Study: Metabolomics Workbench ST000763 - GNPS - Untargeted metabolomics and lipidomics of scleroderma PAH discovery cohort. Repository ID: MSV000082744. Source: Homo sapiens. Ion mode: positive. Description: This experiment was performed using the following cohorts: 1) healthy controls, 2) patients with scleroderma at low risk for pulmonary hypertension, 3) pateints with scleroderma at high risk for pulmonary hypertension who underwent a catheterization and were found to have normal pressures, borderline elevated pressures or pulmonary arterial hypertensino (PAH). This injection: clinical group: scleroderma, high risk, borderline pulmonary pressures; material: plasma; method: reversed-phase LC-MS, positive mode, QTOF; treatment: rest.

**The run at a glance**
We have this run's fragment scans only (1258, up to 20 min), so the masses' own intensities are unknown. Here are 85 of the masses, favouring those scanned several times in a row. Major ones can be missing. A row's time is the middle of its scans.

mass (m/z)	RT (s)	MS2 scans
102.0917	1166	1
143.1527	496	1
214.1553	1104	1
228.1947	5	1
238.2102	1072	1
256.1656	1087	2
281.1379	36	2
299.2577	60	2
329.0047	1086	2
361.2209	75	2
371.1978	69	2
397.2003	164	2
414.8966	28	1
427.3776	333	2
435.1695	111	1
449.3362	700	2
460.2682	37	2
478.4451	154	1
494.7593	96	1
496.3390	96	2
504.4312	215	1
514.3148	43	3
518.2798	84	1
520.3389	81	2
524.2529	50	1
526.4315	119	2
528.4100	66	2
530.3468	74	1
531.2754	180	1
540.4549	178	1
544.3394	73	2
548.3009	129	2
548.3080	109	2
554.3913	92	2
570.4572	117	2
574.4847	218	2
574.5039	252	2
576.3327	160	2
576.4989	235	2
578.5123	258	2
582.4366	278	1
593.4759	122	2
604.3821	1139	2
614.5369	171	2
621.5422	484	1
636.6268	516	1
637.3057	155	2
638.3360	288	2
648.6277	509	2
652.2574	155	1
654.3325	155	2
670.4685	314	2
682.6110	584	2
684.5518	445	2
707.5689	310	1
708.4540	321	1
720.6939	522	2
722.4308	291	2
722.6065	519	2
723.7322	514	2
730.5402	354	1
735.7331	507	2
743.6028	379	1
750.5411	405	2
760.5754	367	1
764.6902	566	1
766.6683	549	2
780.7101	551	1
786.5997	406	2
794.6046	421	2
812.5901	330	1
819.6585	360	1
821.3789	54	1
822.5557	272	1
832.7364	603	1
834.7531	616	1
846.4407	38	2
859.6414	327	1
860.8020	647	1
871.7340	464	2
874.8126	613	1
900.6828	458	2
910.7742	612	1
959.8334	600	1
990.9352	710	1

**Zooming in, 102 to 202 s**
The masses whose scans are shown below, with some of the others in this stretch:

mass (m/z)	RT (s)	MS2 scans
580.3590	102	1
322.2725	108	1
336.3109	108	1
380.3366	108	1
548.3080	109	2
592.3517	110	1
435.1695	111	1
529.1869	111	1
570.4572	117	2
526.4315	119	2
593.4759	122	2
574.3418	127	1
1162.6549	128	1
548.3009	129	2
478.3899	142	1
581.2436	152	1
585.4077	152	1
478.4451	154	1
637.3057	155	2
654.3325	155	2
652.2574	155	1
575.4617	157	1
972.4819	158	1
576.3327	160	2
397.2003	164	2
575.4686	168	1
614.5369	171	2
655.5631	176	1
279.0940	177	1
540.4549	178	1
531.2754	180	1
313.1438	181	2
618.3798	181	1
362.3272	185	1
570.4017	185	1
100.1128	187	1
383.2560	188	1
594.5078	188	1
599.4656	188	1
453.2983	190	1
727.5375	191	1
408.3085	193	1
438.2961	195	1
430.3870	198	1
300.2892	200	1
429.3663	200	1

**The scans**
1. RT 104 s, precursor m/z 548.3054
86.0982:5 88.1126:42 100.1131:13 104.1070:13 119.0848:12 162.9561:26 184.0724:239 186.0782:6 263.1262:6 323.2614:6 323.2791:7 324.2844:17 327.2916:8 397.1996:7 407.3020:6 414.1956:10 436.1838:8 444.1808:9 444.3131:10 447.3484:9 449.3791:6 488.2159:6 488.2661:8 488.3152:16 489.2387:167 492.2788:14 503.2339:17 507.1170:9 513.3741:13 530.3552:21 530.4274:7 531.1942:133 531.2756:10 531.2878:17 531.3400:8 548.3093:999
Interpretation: Low-mass fragments fit 104.1070 C5H14NO+, 100.1131 C6H14N+, 88.1126 C5H14N+.

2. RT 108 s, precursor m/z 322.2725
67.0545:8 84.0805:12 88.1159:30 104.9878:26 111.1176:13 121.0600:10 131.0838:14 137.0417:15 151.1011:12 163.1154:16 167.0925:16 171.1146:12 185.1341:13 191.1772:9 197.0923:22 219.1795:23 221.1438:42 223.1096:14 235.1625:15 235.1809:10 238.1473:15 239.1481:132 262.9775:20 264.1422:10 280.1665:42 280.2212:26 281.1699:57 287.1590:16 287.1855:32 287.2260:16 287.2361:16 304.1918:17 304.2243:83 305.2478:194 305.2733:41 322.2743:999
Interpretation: The ion is C20H36NO2+.

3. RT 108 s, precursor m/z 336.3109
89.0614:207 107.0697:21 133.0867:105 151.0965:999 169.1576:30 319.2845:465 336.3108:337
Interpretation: Likely Triethylene Glycol Monododecyl Ether, CCCCCCCCCCCCOCCOCCOCCO or a close isomer (C18H38O4, [M+NH4]+). Estimated probability 0.80.
Annotated peaks:
  m/z 151.0965 C6H15O4+
  m/z 319.2845 C18H39O4+ loss of NH3
  m/z 336.3108 C18H42NO4+ precursor

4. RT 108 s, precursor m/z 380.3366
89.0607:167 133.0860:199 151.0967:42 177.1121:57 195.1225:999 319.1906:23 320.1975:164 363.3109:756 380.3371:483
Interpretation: Likely 3,6,9,12-Tetraoxatetracosan-1-ol, CCCCCCCCCCCCOCCOCCOCCOCCO or a close isomer (C20H42O5, [M+NH4]+). Estimated probability 0.79.
Annotated peaks:
  m/z 151.0967 C6H15O4+
  m/z 195.1225 C8H19O5+
  m/z 363.3109 C20H43O5+ loss of NH3
  m/z 380.3371 C20H46NO5+ precursor

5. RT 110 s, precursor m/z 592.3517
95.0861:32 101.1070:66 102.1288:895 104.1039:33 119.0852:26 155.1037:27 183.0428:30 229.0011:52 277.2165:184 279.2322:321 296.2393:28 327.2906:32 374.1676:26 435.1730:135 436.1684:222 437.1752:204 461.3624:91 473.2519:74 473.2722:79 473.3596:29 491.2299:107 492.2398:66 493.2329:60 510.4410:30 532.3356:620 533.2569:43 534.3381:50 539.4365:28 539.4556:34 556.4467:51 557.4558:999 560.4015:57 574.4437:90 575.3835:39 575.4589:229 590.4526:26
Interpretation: Low-mass fragments fit 102.1288 C6H16N+, 101.1070 C5H13N2+.

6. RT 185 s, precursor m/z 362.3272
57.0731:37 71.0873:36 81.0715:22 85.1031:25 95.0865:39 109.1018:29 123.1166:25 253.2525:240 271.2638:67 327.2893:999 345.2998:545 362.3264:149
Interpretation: Likely the lipid MG 17:0 (C20H40O4, [M+NH4]+). Estimated probability 0.83.
Annotated peaks:
  m/z 253.2525 C17H33O+
  m/z 271.2638 C17H35O2+ loss of C3H9NO2
  m/z 327.2893 C20H39O3+ loss of H2O + NH3
  m/z 345.2998 C20H41O4+ loss of NH3
  m/z 362.3264 C20H44NO4+ precursor

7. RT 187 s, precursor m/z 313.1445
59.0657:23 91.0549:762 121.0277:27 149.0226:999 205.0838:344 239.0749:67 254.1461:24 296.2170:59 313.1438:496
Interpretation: Likely Benzyl butyl phthalate, CCCCOC(=O)c1ccccc1C(=O)OCc1ccccc1 or a close isomer (C19H20O4, [M+H]+). A better scan would help confirm this. Estimated probability 0.79.
Annotated peaks:
  m/z 91.0549 C7H7+
  m/z 149.0226 C8H5O3+
  m/z 313.1438 C19H21O4+ precursor

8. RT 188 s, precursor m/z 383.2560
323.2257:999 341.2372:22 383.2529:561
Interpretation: Elutes with scan 6, and the two masses fit one molecule, C20H40O4, as [M+NH4]+ there and [M+K]+ here. That would make the ion C20H40KO4+.

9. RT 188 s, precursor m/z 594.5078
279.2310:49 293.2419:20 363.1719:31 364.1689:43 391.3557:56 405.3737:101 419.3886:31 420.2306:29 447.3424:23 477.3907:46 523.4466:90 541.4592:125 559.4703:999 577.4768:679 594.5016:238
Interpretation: Likely formula C36H64O5 ([M+NH4]+, ion C36H68NO5+). Estimated probability 0.87.
Annotated peaks:
  m/z 279.2310 C18H31O2+
  m/z 391.3557 C26H47O2+
  m/z 405.3737 C27H49O2+
  m/z 477.3907 C30H53O4+
  m/z 541.4592 C36H61O3+ loss of 2 H2O + NH3
  m/z 559.4703 C36H63O4+ loss of H2O + NH3

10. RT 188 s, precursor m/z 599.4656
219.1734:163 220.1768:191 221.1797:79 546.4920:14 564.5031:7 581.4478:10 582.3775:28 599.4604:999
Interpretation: Elutes with scan 9, and together they fit one molecule, C36H64O5, as [M+NH4]+ there and [M+Na]+ here. The ion is then C36H64NaO5+.

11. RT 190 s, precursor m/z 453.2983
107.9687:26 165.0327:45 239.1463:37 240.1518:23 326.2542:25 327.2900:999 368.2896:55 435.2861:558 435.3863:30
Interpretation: Likely formula C22H45O7P ([M+H]+, ion C22H46O7P+). Estimated probability 0.82.
Annotated peaks:
  m/z 327.2900 C20H39O3+
  m/z 435.2861 C22H44O6P+ loss of H2O
Chance of each structure for C22H45O7P [M+H]+:
  0.15 CCCCCCCCCCCCCCCCC(=O)OCC(O)COP(=O)(OC)OC (in silico)
  0.85 something else

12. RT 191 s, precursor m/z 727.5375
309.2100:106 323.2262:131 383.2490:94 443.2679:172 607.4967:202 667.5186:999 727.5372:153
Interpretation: Candidate ion formulas, none certain: C40H76N2O7P+ 0.23. Losses from the precursor: C2H4O2 to 667.5186.

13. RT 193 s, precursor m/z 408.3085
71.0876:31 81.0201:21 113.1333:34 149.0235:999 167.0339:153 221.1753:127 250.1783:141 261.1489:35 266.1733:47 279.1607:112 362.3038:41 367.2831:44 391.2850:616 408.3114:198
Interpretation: Likely formula C24H38O4 ([M+NH4]+, ion C24H42NO4+). Estimated probability 0.87.
Annotated peaks:
  m/z 149.0235 C8H5O3+
  m/z 167.0339 C8H7O4+
  m/z 221.1753 C11H25O4+
  m/z 266.1733 C15H24NO3+
  m/z 279.1607 C16H23O4+
  m/z 362.3038 C23H40NO2+ loss of CH2O2
  m/z 367.2831 C22H39O4+ loss of C2H3N
  m/z 391.2850 C24H39O4+ loss of NH3
  m/z 408.3114 C24H42NO4+ precursor

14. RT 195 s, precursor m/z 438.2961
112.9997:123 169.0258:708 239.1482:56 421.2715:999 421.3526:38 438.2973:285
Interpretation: Candidate ion formulas, none certain: C21H45NO6P+ 0.83. If C21H45NO6P+: fragments: 421.2715 C21H42O6P+, 169.0258 C4H10O5P+, 112.9997 CH6O4P+. Losses from the precursor: NH3 to 421.2715.

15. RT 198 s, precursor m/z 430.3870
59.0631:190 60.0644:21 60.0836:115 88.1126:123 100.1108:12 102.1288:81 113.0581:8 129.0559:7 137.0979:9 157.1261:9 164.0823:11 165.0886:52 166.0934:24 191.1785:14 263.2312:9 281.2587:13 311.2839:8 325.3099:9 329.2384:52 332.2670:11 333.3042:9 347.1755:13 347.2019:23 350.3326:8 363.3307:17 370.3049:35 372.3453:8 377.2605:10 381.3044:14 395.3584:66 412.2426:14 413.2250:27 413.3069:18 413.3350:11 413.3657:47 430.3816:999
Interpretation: Low-mass fragments fit 102.1288 C6H16N+, 88.1126 C5H14N+.

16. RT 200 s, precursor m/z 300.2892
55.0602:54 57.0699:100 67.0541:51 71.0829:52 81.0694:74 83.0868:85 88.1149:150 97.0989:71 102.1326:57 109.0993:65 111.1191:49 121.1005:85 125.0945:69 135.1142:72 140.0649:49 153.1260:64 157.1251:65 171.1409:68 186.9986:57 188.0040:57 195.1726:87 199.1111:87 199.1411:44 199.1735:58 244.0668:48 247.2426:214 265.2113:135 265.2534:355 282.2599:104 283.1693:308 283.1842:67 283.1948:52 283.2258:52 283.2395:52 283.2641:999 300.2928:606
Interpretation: Losses from the precursor: NH3 to 283.2641, H2O + NH3 to 265.2534. Low-mass fragments fit 81.0694 C6H9+, 67.0541 C5H7+, 57.0699 C4H9+.

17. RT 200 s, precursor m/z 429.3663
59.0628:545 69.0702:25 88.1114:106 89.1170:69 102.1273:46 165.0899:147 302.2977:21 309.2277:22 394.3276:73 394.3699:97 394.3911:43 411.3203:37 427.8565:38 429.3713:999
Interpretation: Tentative composition C24H49N2O4+. This ion alone may not settle the call.

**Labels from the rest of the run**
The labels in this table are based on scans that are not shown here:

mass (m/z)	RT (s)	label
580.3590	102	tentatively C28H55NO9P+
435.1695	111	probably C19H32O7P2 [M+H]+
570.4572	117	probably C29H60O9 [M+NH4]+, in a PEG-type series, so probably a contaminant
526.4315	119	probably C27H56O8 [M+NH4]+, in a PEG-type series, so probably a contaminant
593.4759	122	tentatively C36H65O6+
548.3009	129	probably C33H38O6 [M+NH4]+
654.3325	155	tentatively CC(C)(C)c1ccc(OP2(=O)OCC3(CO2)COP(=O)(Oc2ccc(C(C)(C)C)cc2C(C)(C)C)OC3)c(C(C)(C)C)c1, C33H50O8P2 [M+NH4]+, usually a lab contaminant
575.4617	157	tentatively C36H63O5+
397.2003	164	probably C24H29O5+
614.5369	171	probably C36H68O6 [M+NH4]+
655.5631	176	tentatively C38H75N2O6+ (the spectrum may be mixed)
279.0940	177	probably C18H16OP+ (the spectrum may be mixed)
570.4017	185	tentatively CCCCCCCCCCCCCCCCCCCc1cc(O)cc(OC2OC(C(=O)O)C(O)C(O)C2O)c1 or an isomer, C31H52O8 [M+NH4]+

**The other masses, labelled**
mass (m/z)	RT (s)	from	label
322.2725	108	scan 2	probably C20H36NO2+
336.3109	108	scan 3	likely Triethylene Glycol Monododecyl Ether or an isomer, C18H38O4 [M+NH4]+, usually a lab contaminant
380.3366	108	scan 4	likely 3,6,9,12-Tetraoxatetracosan-1-ol or an isomer, C20H42O5 [M+NH4]+, usually a lab contaminant
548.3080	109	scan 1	no label
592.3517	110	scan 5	no label
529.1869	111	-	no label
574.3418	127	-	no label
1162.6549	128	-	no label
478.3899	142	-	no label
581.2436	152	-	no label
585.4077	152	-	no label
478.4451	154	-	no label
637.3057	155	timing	probably [M+H]+ of the molecule that gives 654.3325 (C33H50O8P2), usually a lab contaminant
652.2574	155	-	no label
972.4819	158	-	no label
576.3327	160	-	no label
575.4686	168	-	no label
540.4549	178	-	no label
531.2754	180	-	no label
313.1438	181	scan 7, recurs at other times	likely Benzyl butyl phthalate or an isomer, C19H20O4 [M+H]+, usually a lab contaminant (perhaps background, or a peak's tail)
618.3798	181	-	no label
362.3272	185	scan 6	likely MG 17:0, C20H40O4 [M+NH4]+
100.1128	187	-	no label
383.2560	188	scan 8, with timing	probably [M+K]+ of the molecule that gives 362.3272 (likely MG 17:0)
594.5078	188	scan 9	probably C36H64O5 [M+NH4]+
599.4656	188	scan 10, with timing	probably [M+Na]+ of the molecule that gives 594.5078 (C36H64O5)
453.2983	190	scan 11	probably C22H45O7P [M+H]+
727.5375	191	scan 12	no label
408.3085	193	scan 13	probably C24H38O4 [M+NH4]+
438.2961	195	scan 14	no label
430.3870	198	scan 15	no label
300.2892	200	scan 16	no label
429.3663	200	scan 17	tentatively C24H49N2O4+

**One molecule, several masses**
- At 155 s, 2 masses probably come from one molecule, tentatively CC(C)(C)c1ccc(OP2(=O)OCC3(CO2)COP(=O)(Oc2ccc(C(C)(C)C)cc2C(C)(C)C)OC3)c(C(C)(C)C)c1 (C33H50O8P2), usually a lab contaminant: 654.3325 [M+NH4]+ and 637.3057 [M+H]+.
- At 185 s, 2 masses probably come from one molecule, likely MG 17:0 (C20H40O4): 362.3272 [M+NH4]+ and 383.2560 [M+K]+.
- At 188 s, 2 masses probably come from one molecule, C36H64O5: 594.5078 [M+NH4]+ and 599.4656 [M+Na]+.